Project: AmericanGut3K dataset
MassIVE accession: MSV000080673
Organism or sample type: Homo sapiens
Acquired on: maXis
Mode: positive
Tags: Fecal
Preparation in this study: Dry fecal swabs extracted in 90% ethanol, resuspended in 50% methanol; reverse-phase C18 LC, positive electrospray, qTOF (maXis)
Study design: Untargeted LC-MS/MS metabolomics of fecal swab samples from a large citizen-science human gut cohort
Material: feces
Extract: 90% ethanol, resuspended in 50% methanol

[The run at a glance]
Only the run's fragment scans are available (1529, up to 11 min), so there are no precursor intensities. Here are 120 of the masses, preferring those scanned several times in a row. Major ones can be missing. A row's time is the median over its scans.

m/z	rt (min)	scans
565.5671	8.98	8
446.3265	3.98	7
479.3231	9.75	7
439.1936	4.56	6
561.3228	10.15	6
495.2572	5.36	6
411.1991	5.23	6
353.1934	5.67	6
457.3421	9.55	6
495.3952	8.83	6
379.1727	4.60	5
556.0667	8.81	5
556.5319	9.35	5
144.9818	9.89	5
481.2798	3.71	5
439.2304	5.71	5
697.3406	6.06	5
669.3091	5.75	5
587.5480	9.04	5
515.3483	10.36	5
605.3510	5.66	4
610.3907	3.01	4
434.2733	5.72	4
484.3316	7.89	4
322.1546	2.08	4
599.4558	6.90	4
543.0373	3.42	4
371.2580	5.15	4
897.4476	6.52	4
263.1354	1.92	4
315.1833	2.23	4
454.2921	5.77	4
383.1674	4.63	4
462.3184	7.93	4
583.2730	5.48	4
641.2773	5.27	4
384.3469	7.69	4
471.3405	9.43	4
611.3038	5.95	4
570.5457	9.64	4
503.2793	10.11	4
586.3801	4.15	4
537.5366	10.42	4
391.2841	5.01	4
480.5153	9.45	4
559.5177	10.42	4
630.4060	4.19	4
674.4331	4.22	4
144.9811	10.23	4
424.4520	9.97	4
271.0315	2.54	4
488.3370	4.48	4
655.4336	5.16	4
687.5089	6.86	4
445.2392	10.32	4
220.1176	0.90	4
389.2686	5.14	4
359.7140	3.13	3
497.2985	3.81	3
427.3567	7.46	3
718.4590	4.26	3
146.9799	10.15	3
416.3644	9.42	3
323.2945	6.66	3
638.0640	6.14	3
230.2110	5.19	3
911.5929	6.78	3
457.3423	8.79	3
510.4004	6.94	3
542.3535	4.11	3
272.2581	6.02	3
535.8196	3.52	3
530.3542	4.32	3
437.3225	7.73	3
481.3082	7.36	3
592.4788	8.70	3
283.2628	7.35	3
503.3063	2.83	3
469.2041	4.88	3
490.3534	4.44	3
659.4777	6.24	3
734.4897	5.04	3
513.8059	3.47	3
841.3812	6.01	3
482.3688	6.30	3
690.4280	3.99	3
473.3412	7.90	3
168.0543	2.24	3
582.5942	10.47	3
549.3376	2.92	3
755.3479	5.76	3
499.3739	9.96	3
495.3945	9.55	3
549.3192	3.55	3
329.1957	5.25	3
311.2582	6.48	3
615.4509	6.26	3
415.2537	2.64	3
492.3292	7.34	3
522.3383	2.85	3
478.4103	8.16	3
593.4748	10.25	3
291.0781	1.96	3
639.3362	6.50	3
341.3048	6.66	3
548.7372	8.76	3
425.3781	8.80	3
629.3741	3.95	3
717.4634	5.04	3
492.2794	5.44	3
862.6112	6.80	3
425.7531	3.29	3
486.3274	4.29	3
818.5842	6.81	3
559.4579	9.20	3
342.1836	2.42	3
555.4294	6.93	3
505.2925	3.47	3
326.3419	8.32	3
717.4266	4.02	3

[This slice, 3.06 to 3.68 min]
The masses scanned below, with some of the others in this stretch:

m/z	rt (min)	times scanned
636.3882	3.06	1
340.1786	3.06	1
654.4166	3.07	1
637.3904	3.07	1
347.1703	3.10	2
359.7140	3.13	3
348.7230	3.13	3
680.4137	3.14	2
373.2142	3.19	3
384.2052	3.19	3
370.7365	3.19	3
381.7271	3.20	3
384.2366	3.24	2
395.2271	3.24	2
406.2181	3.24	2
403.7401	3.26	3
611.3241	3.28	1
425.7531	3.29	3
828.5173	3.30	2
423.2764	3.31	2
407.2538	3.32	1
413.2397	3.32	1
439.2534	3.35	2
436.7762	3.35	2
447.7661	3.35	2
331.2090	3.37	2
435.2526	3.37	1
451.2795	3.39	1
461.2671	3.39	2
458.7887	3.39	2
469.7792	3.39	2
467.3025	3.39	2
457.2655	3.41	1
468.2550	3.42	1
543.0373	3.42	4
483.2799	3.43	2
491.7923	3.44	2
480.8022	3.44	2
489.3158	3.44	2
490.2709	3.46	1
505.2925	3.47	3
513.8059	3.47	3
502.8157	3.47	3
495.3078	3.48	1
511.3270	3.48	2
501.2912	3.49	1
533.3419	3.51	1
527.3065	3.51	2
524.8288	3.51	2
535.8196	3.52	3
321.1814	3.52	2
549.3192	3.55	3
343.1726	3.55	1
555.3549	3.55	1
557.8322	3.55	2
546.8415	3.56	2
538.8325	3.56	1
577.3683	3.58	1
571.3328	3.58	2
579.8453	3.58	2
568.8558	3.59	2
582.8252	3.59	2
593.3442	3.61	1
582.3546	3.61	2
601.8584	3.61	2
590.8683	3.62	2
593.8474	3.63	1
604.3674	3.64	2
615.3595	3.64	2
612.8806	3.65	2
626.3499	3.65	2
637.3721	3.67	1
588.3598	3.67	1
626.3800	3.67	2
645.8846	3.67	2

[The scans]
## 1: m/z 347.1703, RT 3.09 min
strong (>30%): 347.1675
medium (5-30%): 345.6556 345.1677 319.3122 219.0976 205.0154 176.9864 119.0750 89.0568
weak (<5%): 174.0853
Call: Tentative composition C16H27O8+. This scan alone may not settle the call.

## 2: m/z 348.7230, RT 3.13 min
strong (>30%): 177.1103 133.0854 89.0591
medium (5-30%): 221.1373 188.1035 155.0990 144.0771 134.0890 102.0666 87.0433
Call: Small ions: 89.0591 C4H9O2+, 87.0433 C4H7O2+. Often a marker: 89.0591 (polyethylene glycol unit); isomers are possible.

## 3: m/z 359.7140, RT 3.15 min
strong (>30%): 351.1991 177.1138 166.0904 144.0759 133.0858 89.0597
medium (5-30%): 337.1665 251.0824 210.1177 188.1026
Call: Small ions: 144.0759 C5H10N3O2+, 89.0597 C4H9O2+. Often a marker: 89.0597 (polyethylene glycol unit); isomers are possible.

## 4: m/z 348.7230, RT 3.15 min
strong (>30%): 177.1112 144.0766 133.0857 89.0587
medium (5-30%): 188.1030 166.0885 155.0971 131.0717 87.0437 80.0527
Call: Small ions: 89.0587 C4H9O2+, 87.0437 C4H7O2+. Often a marker: 89.0587 (polyethylene glycol unit); isomers are possible.

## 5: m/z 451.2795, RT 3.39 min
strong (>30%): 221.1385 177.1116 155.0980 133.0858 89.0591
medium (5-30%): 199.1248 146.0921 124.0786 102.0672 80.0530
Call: Small ions: 89.0591 C4H9O2+. Often a marker: 89.0591 (polyethylene glycol unit); isomers are possible.

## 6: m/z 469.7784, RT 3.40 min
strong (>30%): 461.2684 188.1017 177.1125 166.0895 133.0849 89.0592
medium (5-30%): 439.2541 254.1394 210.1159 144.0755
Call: Small ions: 144.0755 C5H10N3O2+, 89.0592 C4H9O2+. Often a marker: 89.0592 (polyethylene glycol unit); isomers are possible.

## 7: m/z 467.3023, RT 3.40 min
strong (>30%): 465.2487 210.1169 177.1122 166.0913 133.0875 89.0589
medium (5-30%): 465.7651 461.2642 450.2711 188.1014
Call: Tentative composition C26H43O7+. This scan alone may not settle the call. Much of the strong signal is not assigned to this ion.

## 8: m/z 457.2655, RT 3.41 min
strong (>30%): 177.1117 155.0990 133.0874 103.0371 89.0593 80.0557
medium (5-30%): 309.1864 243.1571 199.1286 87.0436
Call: Tentative composition C20H41O11+. This scan alone may not settle the call.

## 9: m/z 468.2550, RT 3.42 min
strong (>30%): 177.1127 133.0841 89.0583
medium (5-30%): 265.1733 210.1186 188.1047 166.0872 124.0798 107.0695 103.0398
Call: Neutral losses: C8H13NO5 to 265.1733. Small ions: 107.0695 C4H11O3+.

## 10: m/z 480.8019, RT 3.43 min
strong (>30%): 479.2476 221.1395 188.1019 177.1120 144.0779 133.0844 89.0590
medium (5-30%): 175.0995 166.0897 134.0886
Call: Small ions: 89.0590 C4H9O2+. Often a marker: 89.0590 (polyethylene glycol unit); isomers are possible.

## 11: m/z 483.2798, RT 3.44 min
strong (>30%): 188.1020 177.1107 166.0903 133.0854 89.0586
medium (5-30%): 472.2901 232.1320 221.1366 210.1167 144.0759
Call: Small ions: 144.0759 C5H10N3O2+, 89.0586 C4H9O2+. Often a marker: 89.0586 (polyethylene glycol unit); isomers are possible.

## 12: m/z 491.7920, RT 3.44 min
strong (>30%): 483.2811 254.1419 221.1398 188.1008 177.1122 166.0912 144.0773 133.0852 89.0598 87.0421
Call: Small ions: 89.0598 C4H9O2+. Often a marker: 89.0598 (polyethylene glycol unit); isomers are possible.

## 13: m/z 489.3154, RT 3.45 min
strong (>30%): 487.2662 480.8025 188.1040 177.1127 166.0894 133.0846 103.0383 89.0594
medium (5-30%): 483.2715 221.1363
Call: Small ions: 103.0383 C4H7O3+, 89.0594 C4H9O2+. Often a marker: 89.0594 (polyethylene glycol unit); isomers are possible.

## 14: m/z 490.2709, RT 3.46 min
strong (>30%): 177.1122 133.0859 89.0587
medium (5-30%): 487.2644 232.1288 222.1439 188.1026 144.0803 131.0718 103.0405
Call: Small ions: 144.0803 C10H10N+, 133.0859 C6H13O3+, 89.0587 C4H9O2+. Often a marker: 133.0859 (polyethylene glycol unit), 89.0587 (polyethylene glycol unit); isomers are possible.

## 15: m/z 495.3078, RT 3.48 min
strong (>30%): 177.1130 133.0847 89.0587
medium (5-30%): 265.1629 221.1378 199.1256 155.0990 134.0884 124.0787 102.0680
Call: Small ions: 89.0587 C4H9O2+. Often a marker: 89.0587 (polyethylene glycol unit); isomers are possible.

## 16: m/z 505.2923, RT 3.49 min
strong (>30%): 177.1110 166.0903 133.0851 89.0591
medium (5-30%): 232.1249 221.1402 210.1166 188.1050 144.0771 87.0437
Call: Small ions: 89.0591 C4H9O2+, 87.0437 C4H7O2+. Often a marker: 89.0591 (polyethylene glycol unit); isomers are possible.

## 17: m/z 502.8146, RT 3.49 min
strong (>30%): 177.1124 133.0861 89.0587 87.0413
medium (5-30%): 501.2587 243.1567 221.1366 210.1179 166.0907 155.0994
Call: Small ions: 133.0861 C6H13O3+, 89.0587 C4H9O2+. Often a marker: 133.0861 (polyethylene glycol unit), 89.0587 (polyethylene glycol unit); isomers are possible.

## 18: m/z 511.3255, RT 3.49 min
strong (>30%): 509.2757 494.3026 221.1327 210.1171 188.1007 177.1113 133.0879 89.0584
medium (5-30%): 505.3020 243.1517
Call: Tentative composition C28H47O8+. This scan alone may not settle the call. Much of the strong signal is not assigned to this ion.

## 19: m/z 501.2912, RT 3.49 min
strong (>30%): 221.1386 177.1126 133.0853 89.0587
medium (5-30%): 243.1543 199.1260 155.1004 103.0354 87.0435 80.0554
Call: Tentative composition C22H45O12+. This scan alone may not settle the call. Confidence 0.86.
Peaks: 87.0435 C4H7O2+; 89.0587 C4H9O2+; 133.0853 C6H13O3+; 177.1126 C8H17O4+; 221.1386 C10H21O5+

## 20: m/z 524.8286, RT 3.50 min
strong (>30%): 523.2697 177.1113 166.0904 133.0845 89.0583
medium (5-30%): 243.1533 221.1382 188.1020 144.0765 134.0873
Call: No confident match or formula.

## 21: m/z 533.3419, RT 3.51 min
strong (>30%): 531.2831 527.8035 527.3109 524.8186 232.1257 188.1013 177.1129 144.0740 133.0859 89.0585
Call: Small ions: 133.0859 C6H13O3+, 89.0585 C4H9O2+. Often a marker: 133.0859 (polyethylene glycol unit), 89.0585 (polyethylene glycol unit); isomers are possible.

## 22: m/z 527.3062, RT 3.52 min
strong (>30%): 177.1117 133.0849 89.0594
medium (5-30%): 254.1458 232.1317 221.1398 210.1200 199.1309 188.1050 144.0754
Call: Tentative composition C24H47O12+. This scan alone may not settle the call. Confidence 0.86.
Ranked candidates for C24H46O12 [M+H]+: C#COCCOCCOCCOCCOCCOCCOCCOCCOCCOCCOCCO 11%; C=C(C)C(=O)OCCOCCOCCOCCOCCOCCOCCOCCOCCOCCO 5%; other 84%
Peaks: 89.0594 C4H9O2+; 133.0849 C6H13O3+; 177.1117 C8H17O4+

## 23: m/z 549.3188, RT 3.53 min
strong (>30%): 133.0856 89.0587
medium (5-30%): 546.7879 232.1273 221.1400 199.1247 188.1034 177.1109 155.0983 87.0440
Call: Small ions: 89.0587 C4H9O2+, 87.0440 C4H7O2+. Often a marker: 89.0587 (polyethylene glycol unit); isomers are possible.

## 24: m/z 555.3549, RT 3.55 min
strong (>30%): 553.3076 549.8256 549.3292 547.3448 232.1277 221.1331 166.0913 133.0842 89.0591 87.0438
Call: Tentative composition C30H51O9+. This scan alone may not settle the call. Much of the strong signal is not assigned to this ion.

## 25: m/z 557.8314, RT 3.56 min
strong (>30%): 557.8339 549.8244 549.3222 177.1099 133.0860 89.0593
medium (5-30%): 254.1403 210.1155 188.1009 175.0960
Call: Small ions: 133.0860 C6H13O3+, 89.0593 C4H9O2+. Often a marker: 133.0860 (polyethylene glycol unit), 89.0593 (polyethylene glycol unit); isomers are possible.

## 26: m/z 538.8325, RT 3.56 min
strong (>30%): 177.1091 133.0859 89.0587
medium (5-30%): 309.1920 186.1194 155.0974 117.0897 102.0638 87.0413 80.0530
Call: Small ions: 89.0587 C4H9O2+. Often a marker: 89.0587 (polyethylene glycol unit); isomers are possible.

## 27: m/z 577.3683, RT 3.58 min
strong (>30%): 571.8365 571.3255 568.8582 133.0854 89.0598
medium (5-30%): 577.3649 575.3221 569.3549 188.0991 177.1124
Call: Small ions: 89.0598 C4H9O2+. Often a marker: 89.0598 (polyethylene glycol unit); isomers are possible.

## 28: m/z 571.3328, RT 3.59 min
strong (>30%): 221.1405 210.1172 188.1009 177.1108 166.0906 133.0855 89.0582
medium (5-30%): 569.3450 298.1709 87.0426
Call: Unknown.

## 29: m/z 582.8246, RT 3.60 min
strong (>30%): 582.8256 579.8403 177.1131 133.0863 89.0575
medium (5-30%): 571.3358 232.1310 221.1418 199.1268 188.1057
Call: Small ions: 133.0863 C6H13O3+. Often a marker: 133.0863 (polyethylene glycol unit); isomers are possible.

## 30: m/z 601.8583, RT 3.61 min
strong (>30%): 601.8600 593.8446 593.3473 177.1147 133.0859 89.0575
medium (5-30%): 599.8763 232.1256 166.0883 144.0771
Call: Small ions: 133.0859 C6H13O3+. Often a marker: 133.0859 (polyethylene glycol unit); isomers are possible.

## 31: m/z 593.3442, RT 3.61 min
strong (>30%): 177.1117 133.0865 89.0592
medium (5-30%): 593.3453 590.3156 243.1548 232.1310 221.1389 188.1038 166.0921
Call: Small ions: 133.0865 C6H13O3+, 89.0592 C4H9O2+. Often a marker: 133.0865 (polyethylene glycol unit), 89.0592 (polyethylene glycol unit); isomers are possible.

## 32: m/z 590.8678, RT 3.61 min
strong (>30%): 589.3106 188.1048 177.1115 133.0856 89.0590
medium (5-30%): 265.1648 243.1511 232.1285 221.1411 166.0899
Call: Small ions: 89.0590 C4H9O2+. Often a marker: 89.0590 (polyethylene glycol unit); isomers are possible.

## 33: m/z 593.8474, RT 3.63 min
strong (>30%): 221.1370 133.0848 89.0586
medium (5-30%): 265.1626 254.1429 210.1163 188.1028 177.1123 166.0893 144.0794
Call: Small ions: 89.0586 C4H9O2+. Often a marker: 89.0586 (polyethylene glycol unit); isomers are possible.

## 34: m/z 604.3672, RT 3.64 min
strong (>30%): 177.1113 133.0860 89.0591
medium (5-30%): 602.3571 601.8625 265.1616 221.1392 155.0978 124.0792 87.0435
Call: Tentative composition C30H54NO11+. This scan alone may not settle the call. Confidence 0.89.
Peaks: 87.0435 C4H7O2+; 89.0591 C4H9O2+; 133.0860 C6H13O3+; 177.1113 C8H17O4+; 221.1392 C10H21O5+

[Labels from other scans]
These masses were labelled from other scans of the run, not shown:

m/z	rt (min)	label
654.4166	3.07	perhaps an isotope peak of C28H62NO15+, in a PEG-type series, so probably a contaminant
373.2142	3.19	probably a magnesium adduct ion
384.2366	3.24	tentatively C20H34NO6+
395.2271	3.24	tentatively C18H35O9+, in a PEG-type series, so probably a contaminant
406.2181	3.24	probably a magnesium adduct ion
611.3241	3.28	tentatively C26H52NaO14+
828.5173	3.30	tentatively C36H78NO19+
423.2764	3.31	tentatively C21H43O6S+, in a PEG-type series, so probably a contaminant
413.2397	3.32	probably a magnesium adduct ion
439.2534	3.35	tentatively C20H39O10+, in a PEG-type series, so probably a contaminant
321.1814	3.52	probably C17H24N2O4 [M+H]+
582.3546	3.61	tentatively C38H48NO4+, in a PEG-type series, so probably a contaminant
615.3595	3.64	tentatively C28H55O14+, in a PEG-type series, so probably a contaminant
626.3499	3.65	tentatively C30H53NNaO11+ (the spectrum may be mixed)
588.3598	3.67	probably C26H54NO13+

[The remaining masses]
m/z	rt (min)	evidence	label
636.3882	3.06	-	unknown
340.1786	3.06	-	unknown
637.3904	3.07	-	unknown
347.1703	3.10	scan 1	tentatively C16H27O8+
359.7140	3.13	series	probably an ethoxylated polymer, in a series with steps of C2H4O
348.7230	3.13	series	probably an ethoxylated polymer, in a series with steps of C2H4O
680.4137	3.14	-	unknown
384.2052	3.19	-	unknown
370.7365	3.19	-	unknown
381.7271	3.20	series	probably an ethoxylated polymer, in a series with steps of C2H4O
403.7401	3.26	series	probably an ethoxylated polymer, in a series with steps of C2H4O
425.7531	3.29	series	probably an ethoxylated polymer, in a series with steps of C2H4O
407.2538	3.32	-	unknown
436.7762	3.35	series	probably an ethoxylated polymer, in a series with steps of C2H4O
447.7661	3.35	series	probably an ethoxylated polymer, in a series with steps of C2H4O
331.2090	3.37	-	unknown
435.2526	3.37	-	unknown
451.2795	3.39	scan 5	unknown
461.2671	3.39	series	probably an ethoxylated polymer, in a series with steps of C2H4O
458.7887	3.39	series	probably an ethoxylated polymer, in a series with steps of C2H4O
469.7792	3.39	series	probably an ethoxylated polymer, in a series with steps of C2H4O
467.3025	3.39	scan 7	tentatively C26H43O7+ (the spectrum may be mixed), in a PEG-type series, so probably a contaminant
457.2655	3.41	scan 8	tentatively C20H41O11+
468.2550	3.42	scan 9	unknown
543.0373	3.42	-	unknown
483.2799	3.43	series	probably an ethoxylated polymer, in a series with steps of C2H4O
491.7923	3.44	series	probably an ethoxylated polymer, in a series with steps of C2H4O
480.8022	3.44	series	probably an ethoxylated polymer, in a series with steps of C2H4O
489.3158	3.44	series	probably an ethoxylated polymer, in a series with steps of C2H4O
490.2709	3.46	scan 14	unknown
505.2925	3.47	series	probably an ethoxylated polymer, in a series with steps of C2H4O
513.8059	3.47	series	probably an ethoxylated polymer, in a series with steps of C2H4O
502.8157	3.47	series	probably an ethoxylated polymer, in a series with steps of C2H4O
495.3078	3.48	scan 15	unknown
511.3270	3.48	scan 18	tentatively C28H47O8+ (the spectrum may be mixed), in a PEG-type series, so probably a contaminant
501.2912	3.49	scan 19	tentatively C22H45O12+
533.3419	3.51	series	probably an ethoxylated polymer, in a series with steps of C2H4O
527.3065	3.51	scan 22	tentatively C24H47O12+, in a PEG-type series, so probably a contaminant
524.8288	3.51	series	probably an ethoxylated polymer, in a series with steps of C2H4O
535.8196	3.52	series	probably an ethoxylated polymer, in a series with steps of C2H4O
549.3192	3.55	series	probably an ethoxylated polymer, in a series with steps of C2H4O
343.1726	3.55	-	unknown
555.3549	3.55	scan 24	tentatively C30H51O9+ (the spectrum may be mixed), in a PEG-type series, so probably a contaminant
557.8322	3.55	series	probably an ethoxylated polymer, in a series with steps of C2H4O
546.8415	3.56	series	probably an ethoxylated polymer, in a series with steps of C2H4O
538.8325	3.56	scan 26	unknown
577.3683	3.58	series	probably an ethoxylated polymer, in a series with steps of C2H4O
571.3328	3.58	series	probably an ethoxylated polymer, in a series with steps of C2H4O
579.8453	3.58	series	probably an ethoxylated polymer, in a series with steps of C2H4O
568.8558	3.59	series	probably an ethoxylated polymer, in a series with steps of C2H4O
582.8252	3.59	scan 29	unknown
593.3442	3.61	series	probably an ethoxylated polymer, in a series with steps of C2H4O
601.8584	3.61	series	probably an ethoxylated polymer, in a series with steps of C2H4O
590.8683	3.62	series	probably an ethoxylated polymer, in a series with steps of C2H4O
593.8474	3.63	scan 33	unknown
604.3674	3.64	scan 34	tentatively C30H54NO11+, in a PEG-type series, so probably a contaminant
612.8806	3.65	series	probably an ethoxylated polymer, in a series with steps of C2H4O
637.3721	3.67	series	probably an ethoxylated polymer, in a series with steps of C2H4O
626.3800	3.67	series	probably an ethoxylated polymer, in a series with steps of C2H4O
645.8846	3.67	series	probably an ethoxylated polymer, in a series with steps of C2H4O